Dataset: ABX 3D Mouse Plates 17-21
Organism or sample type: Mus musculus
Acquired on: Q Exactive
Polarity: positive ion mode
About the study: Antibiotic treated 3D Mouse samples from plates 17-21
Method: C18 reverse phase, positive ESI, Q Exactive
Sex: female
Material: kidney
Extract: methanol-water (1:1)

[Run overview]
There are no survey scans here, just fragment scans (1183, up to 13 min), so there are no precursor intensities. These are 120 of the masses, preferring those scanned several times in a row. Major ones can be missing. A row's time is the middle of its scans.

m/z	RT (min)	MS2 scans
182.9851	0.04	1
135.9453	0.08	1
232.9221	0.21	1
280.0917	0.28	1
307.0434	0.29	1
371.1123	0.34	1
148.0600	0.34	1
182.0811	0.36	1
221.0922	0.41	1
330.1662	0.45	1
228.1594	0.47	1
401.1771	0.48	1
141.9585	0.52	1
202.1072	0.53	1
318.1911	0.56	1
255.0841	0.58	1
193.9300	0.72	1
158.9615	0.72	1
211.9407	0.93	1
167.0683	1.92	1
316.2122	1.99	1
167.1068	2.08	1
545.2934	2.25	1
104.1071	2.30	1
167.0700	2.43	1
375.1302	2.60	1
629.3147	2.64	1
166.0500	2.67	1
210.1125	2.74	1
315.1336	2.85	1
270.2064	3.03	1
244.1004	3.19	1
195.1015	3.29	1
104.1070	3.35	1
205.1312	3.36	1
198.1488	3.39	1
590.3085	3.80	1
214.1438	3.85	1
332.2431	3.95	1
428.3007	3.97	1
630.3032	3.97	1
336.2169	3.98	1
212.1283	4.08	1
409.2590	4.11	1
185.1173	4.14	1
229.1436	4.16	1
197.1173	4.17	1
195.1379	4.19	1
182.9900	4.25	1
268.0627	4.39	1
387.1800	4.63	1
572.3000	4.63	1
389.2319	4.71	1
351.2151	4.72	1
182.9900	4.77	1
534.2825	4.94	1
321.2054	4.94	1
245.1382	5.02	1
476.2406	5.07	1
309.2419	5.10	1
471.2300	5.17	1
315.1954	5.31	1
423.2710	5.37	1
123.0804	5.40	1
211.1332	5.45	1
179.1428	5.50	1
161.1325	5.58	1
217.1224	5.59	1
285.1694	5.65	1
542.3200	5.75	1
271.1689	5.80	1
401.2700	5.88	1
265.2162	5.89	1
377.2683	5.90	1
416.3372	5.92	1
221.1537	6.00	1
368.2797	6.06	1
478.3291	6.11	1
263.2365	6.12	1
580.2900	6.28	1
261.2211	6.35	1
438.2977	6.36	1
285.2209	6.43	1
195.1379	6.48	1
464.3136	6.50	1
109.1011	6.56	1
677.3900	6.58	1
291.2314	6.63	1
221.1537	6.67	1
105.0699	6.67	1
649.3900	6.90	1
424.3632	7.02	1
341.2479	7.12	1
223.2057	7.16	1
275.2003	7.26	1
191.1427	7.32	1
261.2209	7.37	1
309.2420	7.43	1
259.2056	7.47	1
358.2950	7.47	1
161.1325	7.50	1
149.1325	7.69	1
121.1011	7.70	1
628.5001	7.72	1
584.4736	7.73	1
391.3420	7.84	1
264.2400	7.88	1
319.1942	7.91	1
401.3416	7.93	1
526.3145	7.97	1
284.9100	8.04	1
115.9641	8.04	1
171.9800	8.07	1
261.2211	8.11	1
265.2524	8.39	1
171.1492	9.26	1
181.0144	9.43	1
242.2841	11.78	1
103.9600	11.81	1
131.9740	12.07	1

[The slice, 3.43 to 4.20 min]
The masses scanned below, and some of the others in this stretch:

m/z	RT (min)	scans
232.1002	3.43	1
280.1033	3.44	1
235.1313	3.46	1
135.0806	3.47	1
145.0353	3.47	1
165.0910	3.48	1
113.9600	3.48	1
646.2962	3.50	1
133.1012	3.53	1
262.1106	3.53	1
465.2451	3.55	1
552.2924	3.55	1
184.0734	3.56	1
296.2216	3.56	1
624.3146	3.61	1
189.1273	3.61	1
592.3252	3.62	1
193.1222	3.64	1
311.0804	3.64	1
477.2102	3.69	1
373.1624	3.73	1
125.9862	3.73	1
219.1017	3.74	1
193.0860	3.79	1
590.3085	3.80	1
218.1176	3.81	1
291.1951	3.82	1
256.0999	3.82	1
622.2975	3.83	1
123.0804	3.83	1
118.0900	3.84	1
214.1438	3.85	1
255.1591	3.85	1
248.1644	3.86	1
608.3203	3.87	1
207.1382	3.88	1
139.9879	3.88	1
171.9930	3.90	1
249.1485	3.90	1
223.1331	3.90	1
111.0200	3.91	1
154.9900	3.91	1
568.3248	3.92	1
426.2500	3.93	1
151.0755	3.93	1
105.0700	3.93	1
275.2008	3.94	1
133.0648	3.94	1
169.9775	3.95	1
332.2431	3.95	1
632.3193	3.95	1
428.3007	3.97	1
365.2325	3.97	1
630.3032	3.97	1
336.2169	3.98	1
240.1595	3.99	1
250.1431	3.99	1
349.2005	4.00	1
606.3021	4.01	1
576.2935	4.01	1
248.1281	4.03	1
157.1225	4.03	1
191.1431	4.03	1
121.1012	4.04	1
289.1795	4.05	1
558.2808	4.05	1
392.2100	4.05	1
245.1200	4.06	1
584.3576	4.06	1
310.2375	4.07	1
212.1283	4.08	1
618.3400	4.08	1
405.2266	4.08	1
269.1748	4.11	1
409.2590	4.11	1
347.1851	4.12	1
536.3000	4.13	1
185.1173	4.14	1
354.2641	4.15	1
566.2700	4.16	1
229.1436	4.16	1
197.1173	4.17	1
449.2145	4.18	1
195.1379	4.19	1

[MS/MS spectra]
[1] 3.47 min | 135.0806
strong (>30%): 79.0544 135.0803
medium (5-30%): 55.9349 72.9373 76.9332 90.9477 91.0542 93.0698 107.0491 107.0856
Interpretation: Composition C9H11O+; not identified further.
Structure candidates for C9H12O2 [M+H-H2O]+, most likely first: 3a-hydroxy-5,6,7,7a-tetrahydro-4H-inden-1-one, O=C1C=CC2(O)CCCCC12 0.05 | 7-hydroxy-3a,4,5,6,7,7a-hexahydroinden-1-one, O=C1C=CC2CCCC(O)C12 0.03 | 3-(cyclohexen-1-yl)prop-2-enoic acid, O=C(O)C=CC1=CCCCC1 0.03 | not listed 0.89
Peaks: 135.0803 precursor | 107.0856 C8H11+ loss of CO | 107.0491 C7H7O+ loss of C2H4 | 93.0698 C7H9+ loss of C2H2O | 91.0542 C7H7+ loss of C2H4O | 79.0544 C6H7+ loss of C3H4O

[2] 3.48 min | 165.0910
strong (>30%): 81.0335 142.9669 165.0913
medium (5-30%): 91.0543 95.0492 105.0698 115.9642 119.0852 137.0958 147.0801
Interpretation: Composition C10H13O2+; not identified further.
Peaks: 165.0913 precursor | 147.0801 C10H11O+ loss of H2O | 137.0958 C9H13O+ loss of CO | 119.0852 C9H11+ loss of CH2O2 | 105.0698 C8H9+ loss of C2H4O2 | 95.0492 C6H7O+ loss of C4H6O | 91.0543 C7H7+ loss of C3H6O2 | 81.0335 C5H5O+ loss of C5H8O

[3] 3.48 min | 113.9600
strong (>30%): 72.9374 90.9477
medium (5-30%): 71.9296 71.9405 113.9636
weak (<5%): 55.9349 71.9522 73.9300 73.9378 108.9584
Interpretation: Reads as inorganic or metal-containing ion.

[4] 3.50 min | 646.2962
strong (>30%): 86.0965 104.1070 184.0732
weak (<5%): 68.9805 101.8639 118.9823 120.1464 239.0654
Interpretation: Fragments with one fitting formula: 104.1070 C5H14NO+, 86.0965 C5H12N+.

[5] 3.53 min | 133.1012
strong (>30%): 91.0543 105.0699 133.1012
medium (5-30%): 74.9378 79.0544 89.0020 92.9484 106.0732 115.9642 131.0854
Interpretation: Composition C10H13+; not identified further. May be an in-source fragment.
Peaks: 133.1012 precursor | 105.0699 C8H9+ loss of C2H4 | 91.0543 C7H7+ loss of C3H6 | 79.0544 C6H7+ loss of C4H6

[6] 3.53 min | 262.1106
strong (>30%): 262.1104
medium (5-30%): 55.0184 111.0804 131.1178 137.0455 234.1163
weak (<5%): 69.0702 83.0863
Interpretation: Mass differences fit CO to 234.1163. Fragments with one fitting formula: 111.0804 C7H11O+, 69.0702 C5H9+, 55.0184 C3H3O+. Candidate ion formulas, none certain: C11H20NO4S+ 0.44.

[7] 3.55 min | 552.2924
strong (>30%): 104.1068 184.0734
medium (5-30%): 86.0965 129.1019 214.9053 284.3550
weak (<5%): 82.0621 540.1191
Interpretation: Fragments with one fitting formula: 129.1019 C6H13N2O+, 104.1068 C5H14NO+, 86.0965 C5H12N+. Candidate ion formulas, none certain: C28H46N3O4S2+ 0.09.

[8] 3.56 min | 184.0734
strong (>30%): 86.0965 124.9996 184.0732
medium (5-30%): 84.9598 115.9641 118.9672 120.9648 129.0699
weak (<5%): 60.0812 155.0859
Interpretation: C5H15NO4P, seen as [M]+; assigned to Phosphocholine, C[N+](C)(C)CCOP(=O)([O-])O. This scan alone may not settle the call.
Structure candidates for C5H14NO4P [M]+, most likely first: Phosphocholine, C[N+](C)(C)CCOP(=O)([O-])O 0.90 | not listed 0.10
Peaks: 184.0732 precursor | 124.9996 C2H6O4P+ loss of C3H9N | 86.0965 C5H12N+ loss of H3PO4 | 60.0812 C3H10N+ protonated trimethylamine

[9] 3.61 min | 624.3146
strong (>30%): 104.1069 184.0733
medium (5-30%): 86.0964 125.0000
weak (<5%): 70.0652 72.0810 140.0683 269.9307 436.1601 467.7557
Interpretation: Best ion formula, uncertain: C28H51NO12P+.
Peaks: 184.0733 C5H15NO4P+ | 125.0000 C2H6O4P+ | 104.1069 C5H14NO+ | 86.0964 C5H12N+

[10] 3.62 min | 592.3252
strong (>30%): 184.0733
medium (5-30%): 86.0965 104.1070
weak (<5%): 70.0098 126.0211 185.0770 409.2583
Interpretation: Best ion formula, uncertain: C28H51NO10P+. This scan alone may not settle the call.
Structure candidates for C28H50NO10P [M+H]+, most likely first: 2-(prostaglandin H2)-glycero-3-phosphocholine, CCCCCC(O)C=CC1C2CC(OO2)C1CC=CCCCC(=O)OC(CO)COP(=O)([O-])OCC[N+](C)(C)C 0.10 | 2-(prostaglandin E2)-glycero-3-phosphocholine, CCCCCC(O)C=CC1C(O)CC(=O)C1CC=CCCCC(=O)OC(CO)COP(=O)([O-])OCC[N+](C)(C)C 0.07 | not listed 0.83
Peaks: 184.0733 C5H15NO4P+ | 104.1070 C5H14NO+ | 86.0965 C5H12N+

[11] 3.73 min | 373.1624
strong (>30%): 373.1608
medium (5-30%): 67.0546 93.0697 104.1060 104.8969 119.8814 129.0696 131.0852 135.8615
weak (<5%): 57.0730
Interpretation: Best ion formula, uncertain: C19H26NaO6+.

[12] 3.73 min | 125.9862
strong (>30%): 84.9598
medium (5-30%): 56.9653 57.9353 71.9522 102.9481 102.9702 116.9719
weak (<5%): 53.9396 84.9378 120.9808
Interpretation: Reads as inorganic or metal-containing ion.

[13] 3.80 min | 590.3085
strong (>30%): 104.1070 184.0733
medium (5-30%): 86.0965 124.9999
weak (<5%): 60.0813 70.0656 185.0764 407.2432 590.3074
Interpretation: Best ion formula, uncertain: C28H49NO10P+.
Peaks: 590.3074 precursor | 184.0733 C5H15NO4P+ | 124.9999 C2H6O4P+ | 104.1070 C5H14NO+ | 86.0965 C5H12N+

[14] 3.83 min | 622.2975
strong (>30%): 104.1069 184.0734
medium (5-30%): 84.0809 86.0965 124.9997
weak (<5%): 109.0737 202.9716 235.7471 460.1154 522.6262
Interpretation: Fragments with one fitting formula: 104.1069 C5H14NO+, 86.0965 C5H12N+, 84.0809 C5H10N+.

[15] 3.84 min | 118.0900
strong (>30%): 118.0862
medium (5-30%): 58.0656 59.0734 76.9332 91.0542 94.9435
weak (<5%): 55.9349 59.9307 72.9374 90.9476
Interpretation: No confident match or formula.

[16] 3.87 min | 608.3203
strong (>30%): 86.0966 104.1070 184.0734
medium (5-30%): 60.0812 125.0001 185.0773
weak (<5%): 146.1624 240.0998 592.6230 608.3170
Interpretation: Candidate ion formulas, none certain: C28H51NO11P+ 0.59. Top candidate: [M+H]+ of C28H50NO11P. If C28H51NO11P+: assigned ions: 184.0734 C5H15NO4P+, 125.0001 C2H6O4P+, 104.1070 C5H14NO+, 86.0966 C5H12N+, 60.0812 C3H10N+.

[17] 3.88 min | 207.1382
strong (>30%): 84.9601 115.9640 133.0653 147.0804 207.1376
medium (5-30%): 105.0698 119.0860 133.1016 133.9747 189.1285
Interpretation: Composition C13H19O2+; not identified further.
Peaks: 207.1376 precursor | 147.0804 C10H11O+ loss of C3H8O | 133.1016 C10H13+ loss of C3H6O2 | 133.0653 C9H9O+ loss of C4H10O | 119.0860 C9H11+ loss of C4H8O2 | 105.0698 C8H9+ loss of C5H10O2

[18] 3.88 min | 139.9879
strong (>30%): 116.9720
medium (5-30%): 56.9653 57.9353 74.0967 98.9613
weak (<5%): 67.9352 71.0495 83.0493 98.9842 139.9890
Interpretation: Reads as inorganic or metal-containing ion.

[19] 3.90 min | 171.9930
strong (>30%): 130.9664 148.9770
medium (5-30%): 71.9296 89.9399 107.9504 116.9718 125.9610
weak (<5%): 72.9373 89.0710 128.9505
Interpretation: Reads as inorganic or metal-containing ion.

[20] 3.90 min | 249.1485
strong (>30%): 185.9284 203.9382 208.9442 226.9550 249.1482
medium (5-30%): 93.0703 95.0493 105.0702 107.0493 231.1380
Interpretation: Best ion formula, uncertain: C15H21O3+. This scan alone may not settle the call. Some main peaks are unassigned, so the spectrum may be mixed.

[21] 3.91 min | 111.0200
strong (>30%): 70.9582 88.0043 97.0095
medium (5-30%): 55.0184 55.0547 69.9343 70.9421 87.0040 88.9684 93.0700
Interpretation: Fragments with one fitting formula: 55.0184 C3H3O+.

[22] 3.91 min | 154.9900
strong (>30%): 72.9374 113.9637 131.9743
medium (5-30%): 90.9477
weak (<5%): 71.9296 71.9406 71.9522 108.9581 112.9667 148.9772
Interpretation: Reads as inorganic or metal-containing ion.

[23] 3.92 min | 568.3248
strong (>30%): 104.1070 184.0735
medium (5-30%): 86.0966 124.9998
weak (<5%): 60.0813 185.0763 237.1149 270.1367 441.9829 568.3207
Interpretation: Tentatively the lipid PC 18:1;O2 (C26H50NO10P, [M+H]+).
Peaks: 568.3207 precursor | 184.0735 C5H15NO4P+ | 124.9998 C2H6O4P+ | 104.1070 C5H14NO+ | 86.0966 C5H12N+

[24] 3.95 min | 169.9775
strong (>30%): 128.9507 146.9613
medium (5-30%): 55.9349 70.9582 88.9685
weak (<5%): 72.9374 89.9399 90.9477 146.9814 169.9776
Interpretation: Reads as inorganic or metal-containing ion.

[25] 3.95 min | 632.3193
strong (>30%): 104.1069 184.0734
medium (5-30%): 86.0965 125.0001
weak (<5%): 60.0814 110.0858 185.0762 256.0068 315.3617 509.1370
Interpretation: Fragments with one fitting formula: 104.1069 C5H14NO+, 86.0965 C5H12N+. Candidate ion formulas, none certain: C35H47NNaO8+ 0.35.

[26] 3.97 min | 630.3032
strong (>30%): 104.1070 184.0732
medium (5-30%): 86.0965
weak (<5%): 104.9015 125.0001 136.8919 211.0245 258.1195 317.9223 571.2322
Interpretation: Fragments with one fitting formula: 104.1070 C5H14NO+, 86.0965 C5H12N+. Candidate ion formulas, none certain: C25H54NNaO11PS+ 0.49; C30H49NO11P+ 0.41; C35H45NNaO8+ 0.09.

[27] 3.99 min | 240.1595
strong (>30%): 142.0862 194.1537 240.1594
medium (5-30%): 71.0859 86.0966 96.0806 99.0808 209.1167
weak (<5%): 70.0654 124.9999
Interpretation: Likely formula C13H21NO3 ([M+H]+, ion C13H22NO3+).
Peaks: 240.1594 precursor | 209.1167 C12H17O3+ loss of CH5N | 194.1537 C12H20NO+ loss of CH2O2 | 142.0862 C7H12NO2+ loss of C6H10O | 99.0808 C6H11O+ loss of C7H11NO2 | 96.0806 C6H10N+ loss of C7H12O3 | 86.0966 C5H12N+ loss of C8H10O3 | 71.0859 C5H11+ loss of C8H11NO3 | 70.0654 C4H8N+ loss of C9H14O3

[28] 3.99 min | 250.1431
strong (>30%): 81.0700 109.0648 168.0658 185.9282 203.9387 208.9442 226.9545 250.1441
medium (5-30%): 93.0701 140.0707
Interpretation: Composition C14H20NO3+; not identified further. This scan alone may not settle the call. Some main peaks are unassigned, so the spectrum may be mixed.

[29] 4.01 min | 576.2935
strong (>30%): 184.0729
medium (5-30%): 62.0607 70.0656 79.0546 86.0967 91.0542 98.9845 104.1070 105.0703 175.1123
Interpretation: Candidate ion formulas, none certain: C27H47NO10P+ 0.70; C29H47KNO8+ 0.15; C32H43NNaO7+ 0.14. Top candidate: [M+H]+ of C27H46NO10P. If C27H47NO10P+: assigned ions: 184.0729 C5H15NO4P+, 175.1123 C12H15O+, 105.0703 C8H9+, 104.1070 C5H14NO+, 98.9845 H4O4P+, 91.0542 C7H7+, 86.0967 C5H12N+, 79.0546 C6H7+, 70.0656 C4H8N+, 62.0607 C2H8NO+.

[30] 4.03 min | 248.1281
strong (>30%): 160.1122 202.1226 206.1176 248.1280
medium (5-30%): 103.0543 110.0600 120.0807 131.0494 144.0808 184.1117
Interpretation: Likely formula C14H17NO3 ([M+H]+, ion C14H18NO3+). Class: Carboxylic acids and derivatives.
Structure candidates for C14H17NO3 [M+H]+, most likely first: 2-(4-oxopent-2-en-2-ylamino)-3-phenylpropanoic acid, CC(=O)C=C(C)NC(Cc1ccccc1)C(=O)O 0.44 | not listed 0.56
Peaks: 248.1280 precursor | 206.1176 C12H16NO2+ loss of C2H2O | 202.1226 C13H16NO+ loss of CH2O2 | 184.1117 C13H14N+ loss of CH2O2 + H2O | 160.1122 C11H14N+ loss of C3H4O3 | 144.0808 C10H10N+ loss of C4H8O3 | 131.0494 C9H7O+ loss of C5H11NO2 | 120.0807 C8H10N+ loss of C6H8O3 | 110.0600 C6H8NO+ loss of C8H10O2 | 103.0543 C8H7+ loss of C6H11NO3

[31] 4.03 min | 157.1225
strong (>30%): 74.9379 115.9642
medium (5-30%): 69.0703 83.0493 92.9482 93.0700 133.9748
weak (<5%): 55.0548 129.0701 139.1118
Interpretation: Fragments with one fitting formula: 83.0493 C5H7O+, 69.0703 C5H9+.

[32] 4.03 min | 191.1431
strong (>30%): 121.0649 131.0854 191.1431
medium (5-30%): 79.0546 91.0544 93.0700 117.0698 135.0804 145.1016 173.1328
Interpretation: Composition C13H19O+; not identified further.
Peaks: 191.1431 precursor | 173.1328 C13H17+ loss of H2O | 145.1016 C11H13+ loss of C2H6O | 135.0804 C9H11O+ loss of C4H8 | 131.0854 C10H11+ loss of C3H8O | 121.0649 C8H9O+ loss of C5H10 | 117.0698 C9H9+ loss of C4H10O | 93.0700 C7H9+ loss of C6H10O | 91.0544 C7H7+ loss of C6H12O | 79.0546 C6H7+ loss of C7H12O

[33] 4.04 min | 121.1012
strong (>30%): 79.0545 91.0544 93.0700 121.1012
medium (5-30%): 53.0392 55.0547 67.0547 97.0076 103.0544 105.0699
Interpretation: Composition C9H13+; not identified further.
Peaks: 121.1012 precursor | 105.0699 C8H9+ loss of CH4 | 93.0700 C7H9+ loss of C2H4 | 91.0544 C7H7+ loss of C2H6 | 79.0545 C6H7+ loss of C3H6 | 67.0547 C5H7+ loss of C4H6 | 55.0547 C4H7+ loss of C5H6 | 53.0392 C4H5+ loss of C5H8

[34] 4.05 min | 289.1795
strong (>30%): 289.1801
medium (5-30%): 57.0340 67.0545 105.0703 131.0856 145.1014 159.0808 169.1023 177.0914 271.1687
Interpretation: Composition C18H25O3+; not identified further.
Peaks: 289.1801 precursor | 271.1687 C18H23O2+ loss of H2O | 177.0914 C11H13O2+ loss of C7H12O | 159.0808 C11H11O+ loss of C7H14O2 | 145.1014 C11H13+ loss of C7H12O3 | 131.0856 C10H11+ loss of C8H14O3 | 105.0703 C8H9+ loss of C10H16O3 | 67.0545 C5H7+ | 57.0340 C3H5O+

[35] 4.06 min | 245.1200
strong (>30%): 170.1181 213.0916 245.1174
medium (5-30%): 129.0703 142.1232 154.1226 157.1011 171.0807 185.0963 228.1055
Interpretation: Fragments with one fitting formula: 170.1181 C9H16NO2+.

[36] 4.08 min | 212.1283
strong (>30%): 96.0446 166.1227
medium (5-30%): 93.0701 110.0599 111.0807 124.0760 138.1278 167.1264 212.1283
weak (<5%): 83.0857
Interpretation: Composition C11H18NO3+; not identified further.
Peaks: 212.1283 precursor | 166.1227 C10H16NO+ loss of CH2O2 | 138.1278 C9H16N+ loss of C2H2O3 | 124.0760 C7H10NO+ loss of C4H8O2 | 111.0807 C7H11O+ loss of C4H7NO2 | 110.0599 C6H8NO+ loss of C5H10O2 | 96.0446 C5H6NO+ loss of C6H12O2 | 93.0701 C7H9+ loss of C4H9NO3 | 83.0857 C6H11+ loss of C5H7NO3

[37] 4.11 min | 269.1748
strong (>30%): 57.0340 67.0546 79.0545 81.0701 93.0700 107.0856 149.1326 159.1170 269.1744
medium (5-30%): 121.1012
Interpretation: Composition C15H25O4+; not identified further.
Peaks: 269.1744 precursor | 159.1170 C12H15+ | 149.1326 C11H17+ loss of C4H8O4 | 121.1012 C9H13+ loss of C6H12O4 | 107.0856 C8H11+ loss of C7H14O4 | 93.0700 C7H9+ loss of C8H16O4 | 81.0701 C6H9+ loss of C9H16O4 | 79.0545 C6H7+ loss of C9H18O4 | 67.0546 C5H7+ | 57.0340 C3H5O+

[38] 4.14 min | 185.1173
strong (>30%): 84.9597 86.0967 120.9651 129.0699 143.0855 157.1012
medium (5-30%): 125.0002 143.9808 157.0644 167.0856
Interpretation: Unknown.

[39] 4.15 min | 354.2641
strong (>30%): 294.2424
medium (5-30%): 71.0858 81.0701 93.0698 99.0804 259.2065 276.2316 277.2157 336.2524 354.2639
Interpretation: Composition C20H36NO4+; not identified further.
Peaks: 354.2639 precursor | 336.2524 C20H34NO3+ loss of H2O | 294.2424 C18H32NO2+ loss of C2H4O2 | 277.2157 C18H29O2+ loss of C2H7NO2 | 276.2316 C18H30NO+ loss of C2H6O3 | 259.2065 C18H27O+ | 99.0804 C6H11O+ | 93.0698 C7H9+ | 81.0701 C6H9+ | 71.0858 C5H11+

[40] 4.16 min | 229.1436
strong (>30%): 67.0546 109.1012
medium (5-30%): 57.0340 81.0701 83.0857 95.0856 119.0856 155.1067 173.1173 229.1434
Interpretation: Likely formula C12H20O4 ([M+H]+, ion C12H21O4+).
Peaks: 229.1434 precursor | 173.1173 C9H17O3+ loss of C3H4O | 155.1067 C9H15O2+ loss of C3H6O2 | 119.0856 C9H11+ | 109.1012 C8H13+ loss of C4H8O4 | 95.0856 C7H11+ loss of C5H10O4 | 83.0857 C6H11+ loss of C6H10O4 | 81.0701 C6H9+ loss of C6H12O4 | 67.0546 C5H7+ loss of C7H14O4 | 57.0340 C3H5O+ loss of C9H16O3

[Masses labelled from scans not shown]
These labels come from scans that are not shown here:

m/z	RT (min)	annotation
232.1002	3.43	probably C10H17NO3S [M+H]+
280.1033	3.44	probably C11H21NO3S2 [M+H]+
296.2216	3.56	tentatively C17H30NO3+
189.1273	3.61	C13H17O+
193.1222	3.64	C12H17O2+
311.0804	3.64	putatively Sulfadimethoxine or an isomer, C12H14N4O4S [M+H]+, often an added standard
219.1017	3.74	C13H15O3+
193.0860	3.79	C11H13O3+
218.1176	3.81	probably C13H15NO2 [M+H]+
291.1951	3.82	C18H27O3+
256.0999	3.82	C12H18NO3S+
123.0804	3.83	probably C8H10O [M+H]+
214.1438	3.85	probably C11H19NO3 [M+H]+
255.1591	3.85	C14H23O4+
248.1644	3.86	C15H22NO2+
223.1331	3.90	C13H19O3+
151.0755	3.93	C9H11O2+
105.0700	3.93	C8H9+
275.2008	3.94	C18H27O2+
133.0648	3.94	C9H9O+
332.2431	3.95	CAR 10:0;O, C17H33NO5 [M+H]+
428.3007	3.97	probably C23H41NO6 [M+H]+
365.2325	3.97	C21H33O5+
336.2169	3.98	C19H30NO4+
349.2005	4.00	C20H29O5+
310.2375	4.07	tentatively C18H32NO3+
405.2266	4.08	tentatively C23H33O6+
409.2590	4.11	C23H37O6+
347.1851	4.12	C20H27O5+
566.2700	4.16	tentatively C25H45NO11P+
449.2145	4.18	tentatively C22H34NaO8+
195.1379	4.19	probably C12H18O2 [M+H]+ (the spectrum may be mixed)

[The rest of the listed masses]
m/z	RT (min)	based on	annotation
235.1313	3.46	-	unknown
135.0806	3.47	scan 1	C9H11O+
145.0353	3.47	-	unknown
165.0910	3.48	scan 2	C10H13O2+
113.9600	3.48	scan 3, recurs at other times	probably an inorganic or metal-containing ion (perhaps background, or a peak's tail)
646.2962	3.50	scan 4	unknown
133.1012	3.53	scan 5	probably C10H13+
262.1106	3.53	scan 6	unknown
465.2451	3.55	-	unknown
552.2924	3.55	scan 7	unknown
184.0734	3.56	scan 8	likely Phosphocholine, C5H15NO4P [M]+
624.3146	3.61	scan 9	tentatively C28H51NO12P+
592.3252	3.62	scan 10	tentatively C28H51NO10P+
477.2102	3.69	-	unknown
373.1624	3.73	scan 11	tentatively C19H26NaO6+
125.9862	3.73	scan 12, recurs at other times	probably an inorganic or metal-containing ion (perhaps background, or a peak's tail)
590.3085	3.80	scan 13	tentatively C28H49NO10P+
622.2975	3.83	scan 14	unknown
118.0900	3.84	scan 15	unknown
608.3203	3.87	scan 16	unknown
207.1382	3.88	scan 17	C13H19O2+
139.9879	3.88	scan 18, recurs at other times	probably an inorganic or metal-containing ion (perhaps background, or a peak's tail)
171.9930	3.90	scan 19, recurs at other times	probably an inorganic or metal-containing ion (perhaps background, or a peak's tail)
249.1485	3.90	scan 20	tentatively C15H21O3+ (the spectrum may be mixed)
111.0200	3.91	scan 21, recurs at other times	unknown (perhaps background, or a peak's tail)
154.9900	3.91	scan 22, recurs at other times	probably an inorganic or metal-containing ion (perhaps background, or a peak's tail)
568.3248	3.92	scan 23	tentatively PC 18:1;O2, C26H50NO10P [M+H]+
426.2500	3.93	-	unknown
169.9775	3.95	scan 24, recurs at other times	probably an inorganic or metal-containing ion (perhaps background, or a peak's tail)
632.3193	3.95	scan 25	unknown
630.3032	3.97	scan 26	unknown
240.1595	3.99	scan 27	probably C13H21NO3 [M+H]+
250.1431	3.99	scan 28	probably C14H20NO3+ (the spectrum may be mixed)
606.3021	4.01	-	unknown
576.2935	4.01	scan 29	unknown
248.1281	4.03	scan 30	probably C14H17NO3 [M+H]+
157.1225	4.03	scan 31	unknown
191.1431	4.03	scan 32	C13H19O+
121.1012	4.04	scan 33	C9H13+
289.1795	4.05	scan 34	C18H25O3+
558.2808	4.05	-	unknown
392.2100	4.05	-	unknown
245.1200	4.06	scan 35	unknown
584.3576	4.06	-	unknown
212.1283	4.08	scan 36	C11H18NO3+
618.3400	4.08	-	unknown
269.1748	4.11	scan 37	C15H25O4+
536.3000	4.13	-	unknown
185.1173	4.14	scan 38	unknown
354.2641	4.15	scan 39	C20H36NO4+
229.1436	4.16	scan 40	probably C12H20O4 [M+H]+
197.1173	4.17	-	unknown